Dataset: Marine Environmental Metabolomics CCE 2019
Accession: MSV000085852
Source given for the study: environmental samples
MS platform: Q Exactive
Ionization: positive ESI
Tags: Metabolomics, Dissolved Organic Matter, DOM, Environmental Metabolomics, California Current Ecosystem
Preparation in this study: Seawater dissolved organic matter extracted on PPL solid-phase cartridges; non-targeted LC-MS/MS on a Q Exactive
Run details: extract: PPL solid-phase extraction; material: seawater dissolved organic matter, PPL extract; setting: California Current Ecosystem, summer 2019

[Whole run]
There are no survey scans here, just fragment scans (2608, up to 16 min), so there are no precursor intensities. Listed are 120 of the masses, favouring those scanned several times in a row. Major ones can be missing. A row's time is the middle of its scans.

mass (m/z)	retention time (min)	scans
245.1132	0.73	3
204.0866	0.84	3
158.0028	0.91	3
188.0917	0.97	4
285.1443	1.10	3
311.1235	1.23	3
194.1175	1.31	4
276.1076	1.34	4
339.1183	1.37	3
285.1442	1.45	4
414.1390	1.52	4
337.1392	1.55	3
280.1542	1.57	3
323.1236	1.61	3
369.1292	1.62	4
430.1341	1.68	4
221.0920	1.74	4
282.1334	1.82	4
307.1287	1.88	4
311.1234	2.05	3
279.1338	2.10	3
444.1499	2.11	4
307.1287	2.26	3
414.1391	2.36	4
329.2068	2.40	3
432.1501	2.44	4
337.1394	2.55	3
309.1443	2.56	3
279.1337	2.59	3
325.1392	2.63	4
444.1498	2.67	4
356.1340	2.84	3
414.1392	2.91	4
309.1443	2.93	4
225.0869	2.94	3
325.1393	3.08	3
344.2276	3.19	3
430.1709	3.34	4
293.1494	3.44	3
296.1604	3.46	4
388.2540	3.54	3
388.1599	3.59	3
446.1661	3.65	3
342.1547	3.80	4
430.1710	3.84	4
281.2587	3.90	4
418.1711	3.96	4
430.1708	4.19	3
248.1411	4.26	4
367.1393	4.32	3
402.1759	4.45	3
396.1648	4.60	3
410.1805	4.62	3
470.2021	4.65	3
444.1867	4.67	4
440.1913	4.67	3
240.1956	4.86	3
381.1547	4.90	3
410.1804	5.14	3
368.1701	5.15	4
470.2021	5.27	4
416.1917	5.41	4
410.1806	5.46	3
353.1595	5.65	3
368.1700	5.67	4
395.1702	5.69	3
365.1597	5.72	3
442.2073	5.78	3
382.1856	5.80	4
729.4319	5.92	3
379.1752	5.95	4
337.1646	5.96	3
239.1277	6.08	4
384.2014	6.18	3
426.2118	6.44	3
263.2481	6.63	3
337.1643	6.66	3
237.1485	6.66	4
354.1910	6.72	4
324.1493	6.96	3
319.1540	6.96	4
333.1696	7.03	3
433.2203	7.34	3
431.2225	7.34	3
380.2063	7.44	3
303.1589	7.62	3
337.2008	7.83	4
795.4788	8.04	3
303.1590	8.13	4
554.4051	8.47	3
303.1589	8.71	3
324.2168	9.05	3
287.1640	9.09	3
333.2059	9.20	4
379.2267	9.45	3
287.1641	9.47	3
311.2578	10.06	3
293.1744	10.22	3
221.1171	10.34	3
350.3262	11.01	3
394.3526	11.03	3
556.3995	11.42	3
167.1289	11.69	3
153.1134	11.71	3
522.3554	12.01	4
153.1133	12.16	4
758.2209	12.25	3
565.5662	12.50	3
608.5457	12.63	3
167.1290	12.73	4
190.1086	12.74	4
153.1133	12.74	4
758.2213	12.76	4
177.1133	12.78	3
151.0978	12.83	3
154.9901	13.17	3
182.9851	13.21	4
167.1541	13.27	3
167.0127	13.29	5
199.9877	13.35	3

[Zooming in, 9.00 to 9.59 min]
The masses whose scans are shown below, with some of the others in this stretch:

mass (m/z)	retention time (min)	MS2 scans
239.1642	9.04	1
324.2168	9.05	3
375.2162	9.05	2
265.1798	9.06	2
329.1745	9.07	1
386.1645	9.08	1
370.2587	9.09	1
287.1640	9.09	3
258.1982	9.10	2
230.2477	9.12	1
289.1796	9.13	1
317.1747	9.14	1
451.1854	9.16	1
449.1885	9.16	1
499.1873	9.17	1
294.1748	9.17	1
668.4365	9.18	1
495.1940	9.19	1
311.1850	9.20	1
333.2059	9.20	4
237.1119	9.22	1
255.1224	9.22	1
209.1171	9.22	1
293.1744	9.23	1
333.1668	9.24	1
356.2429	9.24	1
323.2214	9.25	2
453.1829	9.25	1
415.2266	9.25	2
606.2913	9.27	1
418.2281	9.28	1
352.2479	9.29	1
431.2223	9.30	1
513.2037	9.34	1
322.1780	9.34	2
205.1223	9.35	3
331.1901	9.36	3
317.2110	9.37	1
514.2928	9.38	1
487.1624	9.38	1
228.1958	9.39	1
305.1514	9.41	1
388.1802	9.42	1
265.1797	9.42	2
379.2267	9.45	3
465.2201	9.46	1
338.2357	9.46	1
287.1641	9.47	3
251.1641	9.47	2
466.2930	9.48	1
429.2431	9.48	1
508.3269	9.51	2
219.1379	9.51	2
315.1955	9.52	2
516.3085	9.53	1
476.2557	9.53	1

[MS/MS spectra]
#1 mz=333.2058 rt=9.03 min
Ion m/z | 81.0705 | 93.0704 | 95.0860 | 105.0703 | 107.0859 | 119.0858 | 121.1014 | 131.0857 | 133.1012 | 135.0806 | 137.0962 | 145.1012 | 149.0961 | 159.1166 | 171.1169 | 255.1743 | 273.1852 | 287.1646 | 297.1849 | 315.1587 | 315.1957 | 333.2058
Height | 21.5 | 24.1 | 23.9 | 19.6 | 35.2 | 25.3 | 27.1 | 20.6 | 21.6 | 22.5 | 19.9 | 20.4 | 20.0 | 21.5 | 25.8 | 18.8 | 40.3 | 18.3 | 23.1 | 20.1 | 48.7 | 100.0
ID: The ion is C20H29O4+.
Peak formulas, by exact mass: m/z 81.0705 C6H9+ | m/z 93.0704 C7H9+ | m/z 95.0860 C7H11+ | m/z 105.0703 C8H9+ | m/z 107.0859 C8H11+ | m/z 119.0858 C9H11+ | m/z 131.0857 C10H11+ | m/z 135.0806 C9H11O+ | m/z 137.0962 C9H13O+ | m/z 149.0961 C10H13O+ | m/z 159.1166 C12H15+ | m/z 171.1169 C13H15+ | m/z 255.1743 C18H23O+ (loss of C2H6O3) | m/z 273.1852 C18H25O2+ (loss of C2H4O2) | m/z 287.1646 C18H23O3+ (loss of C2H6O) | m/z 297.1849 C20H25O2+ (loss of 2 H2O) | m/z 315.1957 C20H27O3+ (loss of H2O) | m/z 333.2058 precursor

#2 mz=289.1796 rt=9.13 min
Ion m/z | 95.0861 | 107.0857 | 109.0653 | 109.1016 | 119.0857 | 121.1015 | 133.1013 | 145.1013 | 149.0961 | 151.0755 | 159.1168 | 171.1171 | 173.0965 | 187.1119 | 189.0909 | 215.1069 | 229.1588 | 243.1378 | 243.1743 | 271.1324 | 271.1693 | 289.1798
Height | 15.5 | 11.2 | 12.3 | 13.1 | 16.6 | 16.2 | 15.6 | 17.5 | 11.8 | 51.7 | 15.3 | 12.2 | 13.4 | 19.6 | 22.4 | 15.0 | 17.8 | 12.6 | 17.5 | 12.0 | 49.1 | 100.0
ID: The ion is C18H25O3+.
Peak formulas, by exact mass: m/z 95.0861 C7H11+ | m/z 107.0857 C8H11+ | m/z 109.0653 C7H9O+ | m/z 109.1016 C8H13+ | m/z 119.0857 C9H11+ | m/z 149.0961 C10H13O+ | m/z 151.0755 C9H11O2+ | m/z 159.1168 C12H15+ | m/z 171.1171 C13H15+ | m/z 173.0965 C12H13O+ | m/z 187.1119 C13H15O+ | m/z 189.0909 C12H13O2+ | m/z 215.1069 C14H15O2+ (loss of C4H10O) | m/z 229.1588 C16H21O+ (loss of C2H4O2) | m/z 243.1378 C16H19O2+ (loss of C2H6O) | m/z 243.1743 C17H23O+ (loss of CH2O2) | m/z 271.1693 C18H23O2+ (loss of H2O) | m/z 289.1798 precursor

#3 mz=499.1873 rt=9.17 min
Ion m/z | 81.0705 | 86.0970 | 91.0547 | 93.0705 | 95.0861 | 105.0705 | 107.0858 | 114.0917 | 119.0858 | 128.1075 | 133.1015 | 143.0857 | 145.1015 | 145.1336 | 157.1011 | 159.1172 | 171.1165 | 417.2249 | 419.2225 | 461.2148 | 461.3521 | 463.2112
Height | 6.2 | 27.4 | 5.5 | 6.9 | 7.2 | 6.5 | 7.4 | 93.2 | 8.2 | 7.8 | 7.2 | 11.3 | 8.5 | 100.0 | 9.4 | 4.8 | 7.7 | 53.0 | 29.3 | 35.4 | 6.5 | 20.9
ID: Neutral losses: HCl to 463.2112, HPO3 to 419.2225. By mass alone: 145.1336 C7H17N2O+, 143.0857 C11H11+, 128.1075 C7H14NO+, 119.0858 C9H11+, 114.0917 C6H12NO+, 107.0858 C8H11+, 105.0705 C8H9+, 95.0861 C7H11+, 93.0705 C7H9+, 91.0547 C7H7+, 86.0970 C5H12N+, 81.0705 C6H9+. Commonly read as 86.0970 (leucine or isoleucine immonium), though other structures fit. Ranked ion formulas (unconfirmed): C19H36N2O9PS+ 0.14. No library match.

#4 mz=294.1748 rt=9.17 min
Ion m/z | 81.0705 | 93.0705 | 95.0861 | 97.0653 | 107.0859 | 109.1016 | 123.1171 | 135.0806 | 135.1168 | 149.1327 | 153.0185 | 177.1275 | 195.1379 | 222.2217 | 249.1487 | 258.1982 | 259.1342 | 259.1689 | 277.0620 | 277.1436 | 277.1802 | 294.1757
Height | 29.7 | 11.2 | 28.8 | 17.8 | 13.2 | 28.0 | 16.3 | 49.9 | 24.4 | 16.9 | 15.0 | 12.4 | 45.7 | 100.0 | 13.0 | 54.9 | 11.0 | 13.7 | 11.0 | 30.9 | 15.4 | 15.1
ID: Neutral losses: HCl to 258.1982. By mass alone: 149.1327 C11H17+, 135.1168 C10H15+, 123.1171 C9H15+, 109.1016 C8H13+, 107.0859 C8H11+, 95.0861 C7H11+, 93.0705 C7H9+, 81.0705 C6H9+. No confident formula. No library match.

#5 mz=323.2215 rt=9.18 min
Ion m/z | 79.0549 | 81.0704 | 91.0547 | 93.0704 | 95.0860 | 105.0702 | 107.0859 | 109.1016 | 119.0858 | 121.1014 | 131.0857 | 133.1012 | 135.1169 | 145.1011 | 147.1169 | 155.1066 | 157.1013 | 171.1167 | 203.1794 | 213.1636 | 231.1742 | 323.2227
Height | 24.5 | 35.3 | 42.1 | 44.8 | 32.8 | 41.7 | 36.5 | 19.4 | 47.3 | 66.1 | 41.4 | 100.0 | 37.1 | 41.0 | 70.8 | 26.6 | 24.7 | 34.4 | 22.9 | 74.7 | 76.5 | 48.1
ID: The ion is C19H31O4+.
Peak formulas, by exact mass: m/z 79.0549 C6H7+ | m/z 81.0704 C6H9+ | m/z 91.0547 C7H7+ | m/z 93.0704 C7H9+ | m/z 95.0860 C7H11+ | m/z 105.0702 C8H9+ | m/z 107.0859 C8H11+ | m/z 109.1016 C8H13+ | m/z 119.0858 C9H11+ | m/z 131.0857 C10H11+ | m/z 135.1169 C10H15+ | m/z 147.1169 C11H15+ | m/z 155.1066 C9H15O2+ | m/z 157.1013 C12H13+ | m/z 171.1167 C13H15+ | m/z 203.1794 C15H23+ | m/z 213.1636 C16H21+ | m/z 231.1742 C16H23O+ (loss of C3H8O3) | m/z 323.2227 precursor

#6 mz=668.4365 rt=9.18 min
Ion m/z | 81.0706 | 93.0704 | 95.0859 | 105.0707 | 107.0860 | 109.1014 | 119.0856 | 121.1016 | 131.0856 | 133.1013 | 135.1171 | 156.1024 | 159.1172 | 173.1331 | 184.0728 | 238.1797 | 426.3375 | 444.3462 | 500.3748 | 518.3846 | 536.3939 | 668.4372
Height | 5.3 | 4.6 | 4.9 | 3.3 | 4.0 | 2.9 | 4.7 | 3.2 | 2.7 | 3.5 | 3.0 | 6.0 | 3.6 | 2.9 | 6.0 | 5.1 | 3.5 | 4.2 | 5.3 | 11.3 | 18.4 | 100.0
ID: By mass alone: 173.1331 C13H17+, 159.1172 C12H15+, 156.1024 C8H14NO2+, 135.1171 C10H15+, 131.0856 C10H11+, 119.0856 C9H11+, 109.1014 C8H13+, 107.0860 C8H11+, 105.0707 C8H9+, 95.0859 C7H11+, 93.0704 C7H9+, 81.0706 C6H9+. No confident formula. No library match.

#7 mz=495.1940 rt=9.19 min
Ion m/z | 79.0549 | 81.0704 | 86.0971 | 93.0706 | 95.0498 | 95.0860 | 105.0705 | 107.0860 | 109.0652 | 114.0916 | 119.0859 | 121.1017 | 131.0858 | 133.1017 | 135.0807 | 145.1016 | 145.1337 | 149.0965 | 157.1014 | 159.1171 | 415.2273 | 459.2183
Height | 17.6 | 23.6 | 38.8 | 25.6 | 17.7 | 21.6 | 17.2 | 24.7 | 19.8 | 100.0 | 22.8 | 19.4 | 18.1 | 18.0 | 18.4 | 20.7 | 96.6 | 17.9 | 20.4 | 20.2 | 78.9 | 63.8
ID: Neutral losses: HCl to 459.2183. By mass alone: 159.1171 C12H15+, 157.1014 C12H13+, 149.0965 C10H13O+, 145.1337 C7H17N2O+, 135.0807 C9H11O+, 131.0858 C10H11+, 119.0859 C9H11+, 114.0916 C6H12NO+, 109.0652 C7H9O+, 107.0860 C8H11+, 105.0705 C8H9+, 95.0860 C7H11+, 95.0498 C6H7O+, 93.0706 C7H9+, 86.0971 C5H12N+, 81.0704 C6H9+, 79.0549 C6H7+. Commonly read as 86.0971 (leucine or isoleucine immonium), though other structures fit. No confident formula. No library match.

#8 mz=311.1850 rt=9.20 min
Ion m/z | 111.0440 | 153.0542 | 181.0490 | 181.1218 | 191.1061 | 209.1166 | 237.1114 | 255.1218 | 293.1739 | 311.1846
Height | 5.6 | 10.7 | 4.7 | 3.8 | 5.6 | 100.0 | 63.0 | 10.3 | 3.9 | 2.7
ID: The ion is C17H27O5+. This scan alone may not settle the call.

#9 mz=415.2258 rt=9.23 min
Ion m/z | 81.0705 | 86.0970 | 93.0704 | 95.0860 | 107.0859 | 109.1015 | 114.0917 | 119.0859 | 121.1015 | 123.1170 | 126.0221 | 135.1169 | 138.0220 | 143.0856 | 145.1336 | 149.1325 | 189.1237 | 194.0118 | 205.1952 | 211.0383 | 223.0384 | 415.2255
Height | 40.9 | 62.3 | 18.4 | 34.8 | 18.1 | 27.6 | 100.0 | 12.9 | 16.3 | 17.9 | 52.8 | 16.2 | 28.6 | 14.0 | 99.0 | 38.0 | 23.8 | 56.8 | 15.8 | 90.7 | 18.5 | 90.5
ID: Ranked ion formulas (unconfirmed): C20H35N2O5S+ 0.64. If right, neutral C20H34N2O5S, [M+H]+. Under C20H35N2O5S+: fragment formulas: 223.0384 C6H11N2O5S+, 211.0383 C5H11N2O5S+, 205.1952 C15H25+, 194.0118 C5H8NO5S+, 189.1237 C8H17N2O3+, 149.1325 C11H17+, 145.1336 C7H17N2O+, 143.0856 C11H11+, 138.0220 C3H8NO3S+, 135.1169 C10H15+, 126.0221 C2H8NO3S+, 123.1170 C9H15+, 119.0859 C9H11+, 114.0917 C6H12NO+, 109.1015 C8H13+, 107.0859 C8H11+, 95.0860 C7H11+, 93.0704 C7H9+, 86.0970 C5H12N+, 81.0705 C6H9+. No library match.

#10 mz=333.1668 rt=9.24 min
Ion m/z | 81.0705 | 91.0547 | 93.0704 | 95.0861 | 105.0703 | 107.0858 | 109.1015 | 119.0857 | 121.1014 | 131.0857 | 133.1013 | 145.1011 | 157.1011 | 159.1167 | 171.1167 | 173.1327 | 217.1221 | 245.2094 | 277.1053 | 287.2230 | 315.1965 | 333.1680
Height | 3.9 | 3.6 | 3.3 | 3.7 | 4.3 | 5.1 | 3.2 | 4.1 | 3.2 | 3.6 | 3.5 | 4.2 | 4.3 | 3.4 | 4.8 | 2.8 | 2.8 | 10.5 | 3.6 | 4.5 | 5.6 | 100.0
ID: Neutral losses: C4H8 to 277.1053. By mass alone: 173.1327 C13H17+, 131.0857 C10H11+, 119.0857 C9H11+, 109.1015 C8H13+, 107.0858 C8H11+, 105.0703 C8H9+, 95.0861 C7H11+, 93.0704 C7H9+, 91.0547 C7H7+, 81.0705 C6H9+. Commonly read as 91.0547 (benzyl or tropylium), though other structures fit. No confident formula. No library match.

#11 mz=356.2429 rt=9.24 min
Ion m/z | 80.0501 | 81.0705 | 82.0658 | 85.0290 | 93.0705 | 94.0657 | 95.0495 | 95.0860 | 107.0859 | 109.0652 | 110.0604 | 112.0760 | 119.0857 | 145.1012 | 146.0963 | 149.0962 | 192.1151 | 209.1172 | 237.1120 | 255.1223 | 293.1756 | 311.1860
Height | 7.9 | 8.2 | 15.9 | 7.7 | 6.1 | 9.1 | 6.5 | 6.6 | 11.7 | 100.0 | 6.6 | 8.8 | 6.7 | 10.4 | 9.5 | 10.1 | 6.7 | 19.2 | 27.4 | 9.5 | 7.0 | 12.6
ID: C19H34NO5+; most likely C19H30O5 as [M+NH4]+. No structure assigned.
Peak formulas, by exact mass: m/z 81.0705 C6H9+ | m/z 85.0290 C4H5O2+ | m/z 93.0705 C7H9+ | m/z 95.0495 C6H7O+ | m/z 95.0860 C7H11+ | m/z 107.0859 C8H11+ | m/z 109.0652 C7H9O+ | m/z 119.0857 C9H11+ | m/z 149.0962 C10H13O+ | m/z 209.1172 C12H17O3+ | m/z 293.1756 C17H25O4+ | m/z 311.1860 C17H27O5+ (loss of C2H7N)

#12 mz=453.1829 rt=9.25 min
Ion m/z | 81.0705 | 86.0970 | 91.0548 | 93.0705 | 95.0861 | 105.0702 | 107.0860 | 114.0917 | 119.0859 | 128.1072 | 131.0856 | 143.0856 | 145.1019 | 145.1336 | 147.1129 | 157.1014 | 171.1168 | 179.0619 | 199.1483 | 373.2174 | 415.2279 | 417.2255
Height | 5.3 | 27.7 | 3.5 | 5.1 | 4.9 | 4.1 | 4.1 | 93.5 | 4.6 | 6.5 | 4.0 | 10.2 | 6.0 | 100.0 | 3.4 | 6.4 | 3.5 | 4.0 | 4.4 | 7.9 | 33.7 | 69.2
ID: By mass alone: 157.1014 C12H13+, 145.1336 C7H17N2O+, 143.0856 C11H11+, 128.1072 C7H14NO+, 114.0917 C6H12NO+, 93.0705 C7H9+, 86.0970 C5H12N+, 81.0705 C6H9+. Commonly read as 86.0970 (leucine or isoleucine immonium), though other structures fit. No confident formula. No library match.

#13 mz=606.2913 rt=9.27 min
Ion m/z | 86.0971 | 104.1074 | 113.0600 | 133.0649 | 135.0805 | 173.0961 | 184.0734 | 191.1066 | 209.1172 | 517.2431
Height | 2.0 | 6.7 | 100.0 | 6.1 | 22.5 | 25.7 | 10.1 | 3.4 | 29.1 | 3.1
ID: C31H44NO11+; most likely C31H40O11 as [M+NH4]+. No structure assigned.
Peak formulas, by exact mass: m/z 113.0600 C6H9O2+ | m/z 133.0649 C9H9O+ | m/z 135.0805 C9H11O+ | m/z 173.0961 C12H13O+ | m/z 209.1172 C12H17O3+

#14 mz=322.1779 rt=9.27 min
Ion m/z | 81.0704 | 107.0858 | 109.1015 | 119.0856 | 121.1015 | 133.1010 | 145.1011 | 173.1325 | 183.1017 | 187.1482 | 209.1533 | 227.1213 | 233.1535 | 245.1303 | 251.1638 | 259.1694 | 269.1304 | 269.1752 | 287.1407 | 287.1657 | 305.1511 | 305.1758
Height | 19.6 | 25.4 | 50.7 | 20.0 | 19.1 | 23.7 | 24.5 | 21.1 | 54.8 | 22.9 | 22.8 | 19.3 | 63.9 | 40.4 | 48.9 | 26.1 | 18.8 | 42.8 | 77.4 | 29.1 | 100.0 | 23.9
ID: Neutral losses: H2O + NH3 to 287.1407. By mass alone: 173.1325 C13H17+, 119.0856 C9H11+, 109.1015 C8H13+, 107.0858 C8H11+, 81.0704 C6H9+. No confident formula. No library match.

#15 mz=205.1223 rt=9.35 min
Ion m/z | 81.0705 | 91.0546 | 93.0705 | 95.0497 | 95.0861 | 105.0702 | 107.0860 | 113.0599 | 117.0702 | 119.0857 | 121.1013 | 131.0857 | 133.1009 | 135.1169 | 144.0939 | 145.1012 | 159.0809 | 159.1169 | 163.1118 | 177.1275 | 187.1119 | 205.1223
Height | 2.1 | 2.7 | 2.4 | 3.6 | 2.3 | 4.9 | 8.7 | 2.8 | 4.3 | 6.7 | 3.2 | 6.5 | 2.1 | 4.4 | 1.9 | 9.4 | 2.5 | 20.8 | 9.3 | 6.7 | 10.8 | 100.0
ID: The ion is C13H17O2+.
Peak formulas, by exact mass: m/z 81.0705 C6H9+ | m/z 91.0546 C7H7+ | m/z 93.0705 C7H9+ | m/z 95.0497 C6H7O+ | m/z 95.0861 C7H11+ | m/z 105.0702 C8H9+ | m/z 107.0860 C8H11+ (loss of C5H6O2) | m/z 113.0599 C6H9O2+ (loss of C7H8) | m/z 117.0702 C9H9+ (loss of C4H8O2) | m/z 119.0857 C9H11+ (loss of C4H6O2) | m/z 131.0857 C10H11+ (loss of C3H6O2) | m/z 135.1169 C10H15+ (loss of C3H2O2) | m/z 159.0809 C11H11O+ (loss of C2H6O) | m/z 159.1169 C12H15+ (loss of CH2O2) | m/z 163.1118 C11H15O+ (loss of C2H2O) | m/z 177.1275 C12H17O+ (loss of CO) | m/z 187.1119 C13H15O+ (loss of H2O) | m/z 205.1223 precursor

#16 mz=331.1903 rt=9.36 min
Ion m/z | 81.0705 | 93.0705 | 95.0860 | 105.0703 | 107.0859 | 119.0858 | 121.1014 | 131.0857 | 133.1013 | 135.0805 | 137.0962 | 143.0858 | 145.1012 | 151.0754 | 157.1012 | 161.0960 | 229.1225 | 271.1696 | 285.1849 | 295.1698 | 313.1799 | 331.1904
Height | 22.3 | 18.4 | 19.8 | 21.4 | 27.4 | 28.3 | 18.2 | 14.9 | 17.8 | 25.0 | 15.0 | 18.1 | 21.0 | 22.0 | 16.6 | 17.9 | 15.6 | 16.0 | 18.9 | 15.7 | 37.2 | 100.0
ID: The ion is C20H27O4+.
Peak formulas, by exact mass: m/z 81.0705 C6H9+ | m/z 93.0705 C7H9+ | m/z 95.0860 C7H11+ | m/z 105.0703 C8H9+ | m/z 107.0859 C8H11+ | m/z 119.0858 C9H11+ | m/z 131.0857 C10H11+ | m/z 135.0805 C9H11O+ | m/z 137.0962 C9H13O+ | m/z 143.0858 C11H11+ | m/z 151.0754 C9H11O2+ | m/z 157.1012 C12H13+ | m/z 161.0960 C11H13O+ | m/z 229.1225 C15H17O2+ | m/z 271.1696 C18H23O2+ (loss of C2H4O2) | m/z 285.1849 C19H25O2+ (loss of CH2O2) | m/z 295.1698 C20H23O2+ (loss of 2 H2O) | m/z 313.1799 C20H25O3+ (loss of H2O) | m/z 331.1904 precursor

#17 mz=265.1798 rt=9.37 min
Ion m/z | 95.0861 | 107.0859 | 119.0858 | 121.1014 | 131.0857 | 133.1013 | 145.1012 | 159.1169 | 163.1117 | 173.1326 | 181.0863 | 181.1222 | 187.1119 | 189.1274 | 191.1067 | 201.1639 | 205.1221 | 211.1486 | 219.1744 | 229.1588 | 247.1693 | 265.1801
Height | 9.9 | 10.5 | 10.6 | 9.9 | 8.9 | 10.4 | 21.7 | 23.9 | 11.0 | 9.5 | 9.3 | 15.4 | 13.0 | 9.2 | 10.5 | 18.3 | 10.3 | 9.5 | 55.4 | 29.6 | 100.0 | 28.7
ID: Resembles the [M+H]+ spectrum of parthenolide (C=C1C(=O)OC2C1CCC(C)=CCCC1(C)OC21, m/z 249.1485); the precursor differs by +CH4. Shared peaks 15, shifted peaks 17. Ion C16H25O3+, neutral C16H24O3. The scaffold is a hypothesis.
Peak formulas, by exact mass: m/z 95.0861 C7H11+ | m/z 107.0859 C8H11+ | m/z 119.0858 C9H11+ | m/z 131.0857 C10H11+ | m/z 159.1169 C12H15+ | m/z 163.1117 C11H15O+ | m/z 173.1326 C13H17+ (loss of C3H8O3) | m/z 187.1119 C13H15O+ | m/z 189.1274 C13H17O+ (loss of C3H8O2) | m/z 191.1067 C12H15O2+ (loss of C4H10O) | m/z 201.1639 C15H21+ (loss of CH2O2 + H2O) | m/z 205.1221 C13H17O2+ (loss of C3H8O) | m/z 211.1486 C16H19+ (loss of 3 H2O) | m/z 219.1744 C15H23O+ (loss of CH2O2) | m/z 229.1588 C16H21O+ (loss of 2 H2O) | m/z 247.1693 C16H23O2+ (loss of H2O) | m/z 265.1801 precursor

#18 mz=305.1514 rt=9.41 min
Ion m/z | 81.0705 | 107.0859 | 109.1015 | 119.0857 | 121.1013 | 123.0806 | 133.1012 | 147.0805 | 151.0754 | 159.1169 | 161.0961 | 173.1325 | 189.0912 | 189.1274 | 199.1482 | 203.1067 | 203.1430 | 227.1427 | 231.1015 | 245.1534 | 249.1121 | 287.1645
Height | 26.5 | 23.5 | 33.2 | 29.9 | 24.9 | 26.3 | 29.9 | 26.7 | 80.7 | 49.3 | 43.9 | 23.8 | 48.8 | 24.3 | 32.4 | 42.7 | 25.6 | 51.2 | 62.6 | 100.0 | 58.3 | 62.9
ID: By mass alone: 173.1325 C13H17+, 161.0961 C11H13O+, 159.1169 C12H15+, 147.0805 C10H11O+, 123.0806 C8H11O+, 119.0857 C9H11+, 109.1015 C8H13+, 107.0859 C8H11+, 81.0705 C6H9+. No confident formula. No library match.

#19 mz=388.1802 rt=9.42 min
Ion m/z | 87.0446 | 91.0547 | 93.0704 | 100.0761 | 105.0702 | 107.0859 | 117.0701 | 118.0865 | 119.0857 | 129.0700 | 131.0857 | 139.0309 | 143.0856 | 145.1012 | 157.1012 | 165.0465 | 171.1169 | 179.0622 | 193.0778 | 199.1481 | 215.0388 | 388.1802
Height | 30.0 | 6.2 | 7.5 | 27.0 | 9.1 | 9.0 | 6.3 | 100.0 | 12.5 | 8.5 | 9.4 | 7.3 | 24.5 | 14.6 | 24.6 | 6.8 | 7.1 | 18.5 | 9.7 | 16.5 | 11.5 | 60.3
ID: By mass alone: 171.1169 C13H15+, 157.1012 C12H13+, 143.0856 C11H11+, 131.0857 C10H11+, 129.0700 C10H9+, 119.0857 C9H11+, 118.0865 C5H12NO2+, 117.0701 C9H9+, 107.0859 C8H11+, 105.0702 C8H9+, 100.0761 C5H10NO+, 93.0704 C7H9+, 91.0547 C7H7+, 87.0446 C4H7O2+. Ranked ion formulas (unconfirmed): C20H32Cl2NO2+ 0.19. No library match.

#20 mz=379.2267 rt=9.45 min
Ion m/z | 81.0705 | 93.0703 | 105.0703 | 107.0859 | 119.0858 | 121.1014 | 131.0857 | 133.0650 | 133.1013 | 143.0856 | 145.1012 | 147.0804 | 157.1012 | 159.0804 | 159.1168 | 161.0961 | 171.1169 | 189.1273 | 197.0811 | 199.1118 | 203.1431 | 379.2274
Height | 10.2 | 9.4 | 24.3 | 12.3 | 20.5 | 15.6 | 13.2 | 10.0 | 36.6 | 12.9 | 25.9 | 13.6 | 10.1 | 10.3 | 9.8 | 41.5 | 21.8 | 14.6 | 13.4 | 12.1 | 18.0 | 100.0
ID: The ion is C25H31O3+.
Peak formulas, by exact mass: m/z 81.0705 C6H9+ | m/z 93.0703 C7H9+ | m/z 105.0703 C8H9+ | m/z 107.0859 C8H11+ | m/z 119.0858 C9H11+ | m/z 131.0857 C10H11+ | m/z 133.0650 C9H9O+ | m/z 143.0856 C11H11+ | m/z 147.0804 C10H11O+ | m/z 157.1012 C12H13+ | m/z 159.0804 C11H11O+ | m/z 159.1168 C12H15+ | m/z 161.0961 C11H13O+ | m/z 171.1169 C13H15+ | m/z 189.1273 C13H17O+ | m/z 199.1118 C14H15O+ | m/z 203.1431 C14H19O+ | m/z 379.2274 precursor

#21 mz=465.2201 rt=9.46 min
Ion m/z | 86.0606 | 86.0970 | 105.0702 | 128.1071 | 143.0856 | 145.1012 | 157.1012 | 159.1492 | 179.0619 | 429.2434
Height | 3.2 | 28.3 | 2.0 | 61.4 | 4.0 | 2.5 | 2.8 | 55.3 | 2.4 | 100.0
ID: By mass alone: 159.1492 C8H19N2O+, 128.1071 C7H14NO+, 86.0970 C5H12N+. Commonly read as 86.0970 (leucine or isoleucine immonium), though other structures fit. No confident formula. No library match.

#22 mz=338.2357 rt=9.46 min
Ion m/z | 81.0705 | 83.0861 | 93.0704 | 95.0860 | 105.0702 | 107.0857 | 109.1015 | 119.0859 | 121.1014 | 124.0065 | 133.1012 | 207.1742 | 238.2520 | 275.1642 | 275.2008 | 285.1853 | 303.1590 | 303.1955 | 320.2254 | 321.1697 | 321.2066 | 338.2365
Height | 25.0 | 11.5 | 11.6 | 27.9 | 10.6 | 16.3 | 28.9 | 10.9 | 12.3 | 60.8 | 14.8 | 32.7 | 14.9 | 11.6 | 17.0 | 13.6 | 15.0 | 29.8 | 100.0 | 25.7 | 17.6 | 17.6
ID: C16H36NO4S+; most likely C16H35NO4S as [M+H]+. No structure assigned.
Ranked candidates for C16H35NO4S [M+H]+: CCCCCCCCCCCCCC(O)C(N)CS(=O)(=O)O (in silico) (0.12) | none of these (0.88)
Peak formulas, by exact mass: m/z 81.0705 C6H9+ | m/z 83.0861 C6H11+ | m/z 93.0704 C7H9+ | m/z 95.0860 C7H11+ | m/z 105.0702 C8H9+ | m/z 107.0857 C8H11+ | m/z 109.1015 C8H13+ | m/z 119.0859 C9H11+ | m/z 124.0065 C2H6NO3S+ | m/z 207.1742 C14H23O+ | m/z 320.2254 C16H34NO3S+ (loss of H2O) | m/z 338.2365 precursor

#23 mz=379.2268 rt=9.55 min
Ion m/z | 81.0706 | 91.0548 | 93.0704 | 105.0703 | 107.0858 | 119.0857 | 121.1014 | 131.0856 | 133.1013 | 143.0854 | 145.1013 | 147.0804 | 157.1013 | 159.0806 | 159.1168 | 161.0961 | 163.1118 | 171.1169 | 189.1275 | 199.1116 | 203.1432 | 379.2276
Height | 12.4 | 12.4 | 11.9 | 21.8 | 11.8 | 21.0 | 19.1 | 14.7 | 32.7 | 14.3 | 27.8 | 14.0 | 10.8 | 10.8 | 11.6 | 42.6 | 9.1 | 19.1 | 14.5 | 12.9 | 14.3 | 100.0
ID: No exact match. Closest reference: 4-Androsten-11beta-ol-3,17-dione, CC12CC(O)C3C(CCC4=CC(=O)CCC43C)C1CCC2=O ([M+H]+ 303.1955), shifted by +76.0313 (+C6H4). 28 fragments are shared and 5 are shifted. So [M+H]+ of C25H30O3. The link is tentative.
Peak formulas, by exact mass: m/z 81.0706 C6H9+ | m/z 91.0548 C7H7+ | m/z 93.0704 C7H9+ | m/z 105.0703 C8H9+ | m/z 107.0858 C8H11+ | m/z 119.0857 C9H11+ | m/z 131.0856 C10H11+ | m/z 143.0854 C11H11+ | m/z 147.0804 C10H11O+ | m/z 157.1013 C12H13+ | m/z 159.0806 C11H11O+ | m/z 159.1168 C12H15+ | m/z 161.0961 C11H13O+ | m/z 163.1118 C11H15O+ | m/z 171.1169 C13H15+ | m/z 189.1275 C13H17O+ | m/z 199.1116 C14H15O+ | m/z 379.2276 precursor

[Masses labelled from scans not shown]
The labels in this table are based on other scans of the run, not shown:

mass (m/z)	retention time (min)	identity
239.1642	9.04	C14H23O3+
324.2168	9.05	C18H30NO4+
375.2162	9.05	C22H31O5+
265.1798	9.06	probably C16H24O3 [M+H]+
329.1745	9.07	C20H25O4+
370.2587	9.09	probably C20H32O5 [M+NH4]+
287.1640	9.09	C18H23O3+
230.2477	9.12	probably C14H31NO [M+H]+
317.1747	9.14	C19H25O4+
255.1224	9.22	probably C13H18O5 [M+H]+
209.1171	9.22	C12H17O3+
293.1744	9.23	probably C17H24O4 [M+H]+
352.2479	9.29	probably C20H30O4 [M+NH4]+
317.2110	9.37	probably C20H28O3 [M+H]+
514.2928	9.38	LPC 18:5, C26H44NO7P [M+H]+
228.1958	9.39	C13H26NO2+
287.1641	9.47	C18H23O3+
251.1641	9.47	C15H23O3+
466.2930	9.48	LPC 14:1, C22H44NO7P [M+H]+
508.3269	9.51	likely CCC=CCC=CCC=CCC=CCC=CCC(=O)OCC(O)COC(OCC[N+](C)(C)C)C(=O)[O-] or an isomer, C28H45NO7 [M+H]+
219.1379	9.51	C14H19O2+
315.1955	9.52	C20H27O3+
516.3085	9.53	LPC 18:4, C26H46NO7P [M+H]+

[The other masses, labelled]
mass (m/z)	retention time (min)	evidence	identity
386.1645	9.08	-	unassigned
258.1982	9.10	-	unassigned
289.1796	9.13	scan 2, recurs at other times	C18H25O3+ (perhaps background, or a peak's tail)
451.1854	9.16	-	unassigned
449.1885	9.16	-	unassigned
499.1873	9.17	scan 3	unassigned
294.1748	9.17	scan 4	unassigned
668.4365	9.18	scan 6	unassigned
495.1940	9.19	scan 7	unassigned
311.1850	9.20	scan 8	probably C17H27O5+
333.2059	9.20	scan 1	C20H29O4+
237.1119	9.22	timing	probably [M+H-H2O]+ of the molecule that gives 255.1224 (C13H18O5)
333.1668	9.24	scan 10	unassigned
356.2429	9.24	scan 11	probably C19H30O5 [M+NH4]+
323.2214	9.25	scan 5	C19H31O4+
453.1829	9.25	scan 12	unassigned
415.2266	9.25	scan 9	unassigned
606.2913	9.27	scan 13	probably C31H40O11 [M+NH4]+
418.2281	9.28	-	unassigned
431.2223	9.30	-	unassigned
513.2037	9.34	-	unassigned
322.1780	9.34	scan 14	unassigned
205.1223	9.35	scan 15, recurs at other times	C13H17O2+ (perhaps background, or a peak's tail)
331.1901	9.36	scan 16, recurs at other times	C20H27O4+ (perhaps background, or a peak's tail)
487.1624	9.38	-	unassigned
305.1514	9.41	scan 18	unassigned
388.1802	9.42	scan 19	unassigned
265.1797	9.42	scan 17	probably C16H24O3 [M+H]+
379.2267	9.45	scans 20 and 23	probably C25H30O3 [M+H]+
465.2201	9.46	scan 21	unassigned
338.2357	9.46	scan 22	probably C16H35NO4S [M+H]+
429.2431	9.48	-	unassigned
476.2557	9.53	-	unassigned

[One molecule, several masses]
- At 9.22 min, 2 masses probably come from one molecule, C13H18O5: 255.1224 [M+H]+ and 237.1119 [M+H-H2O]+.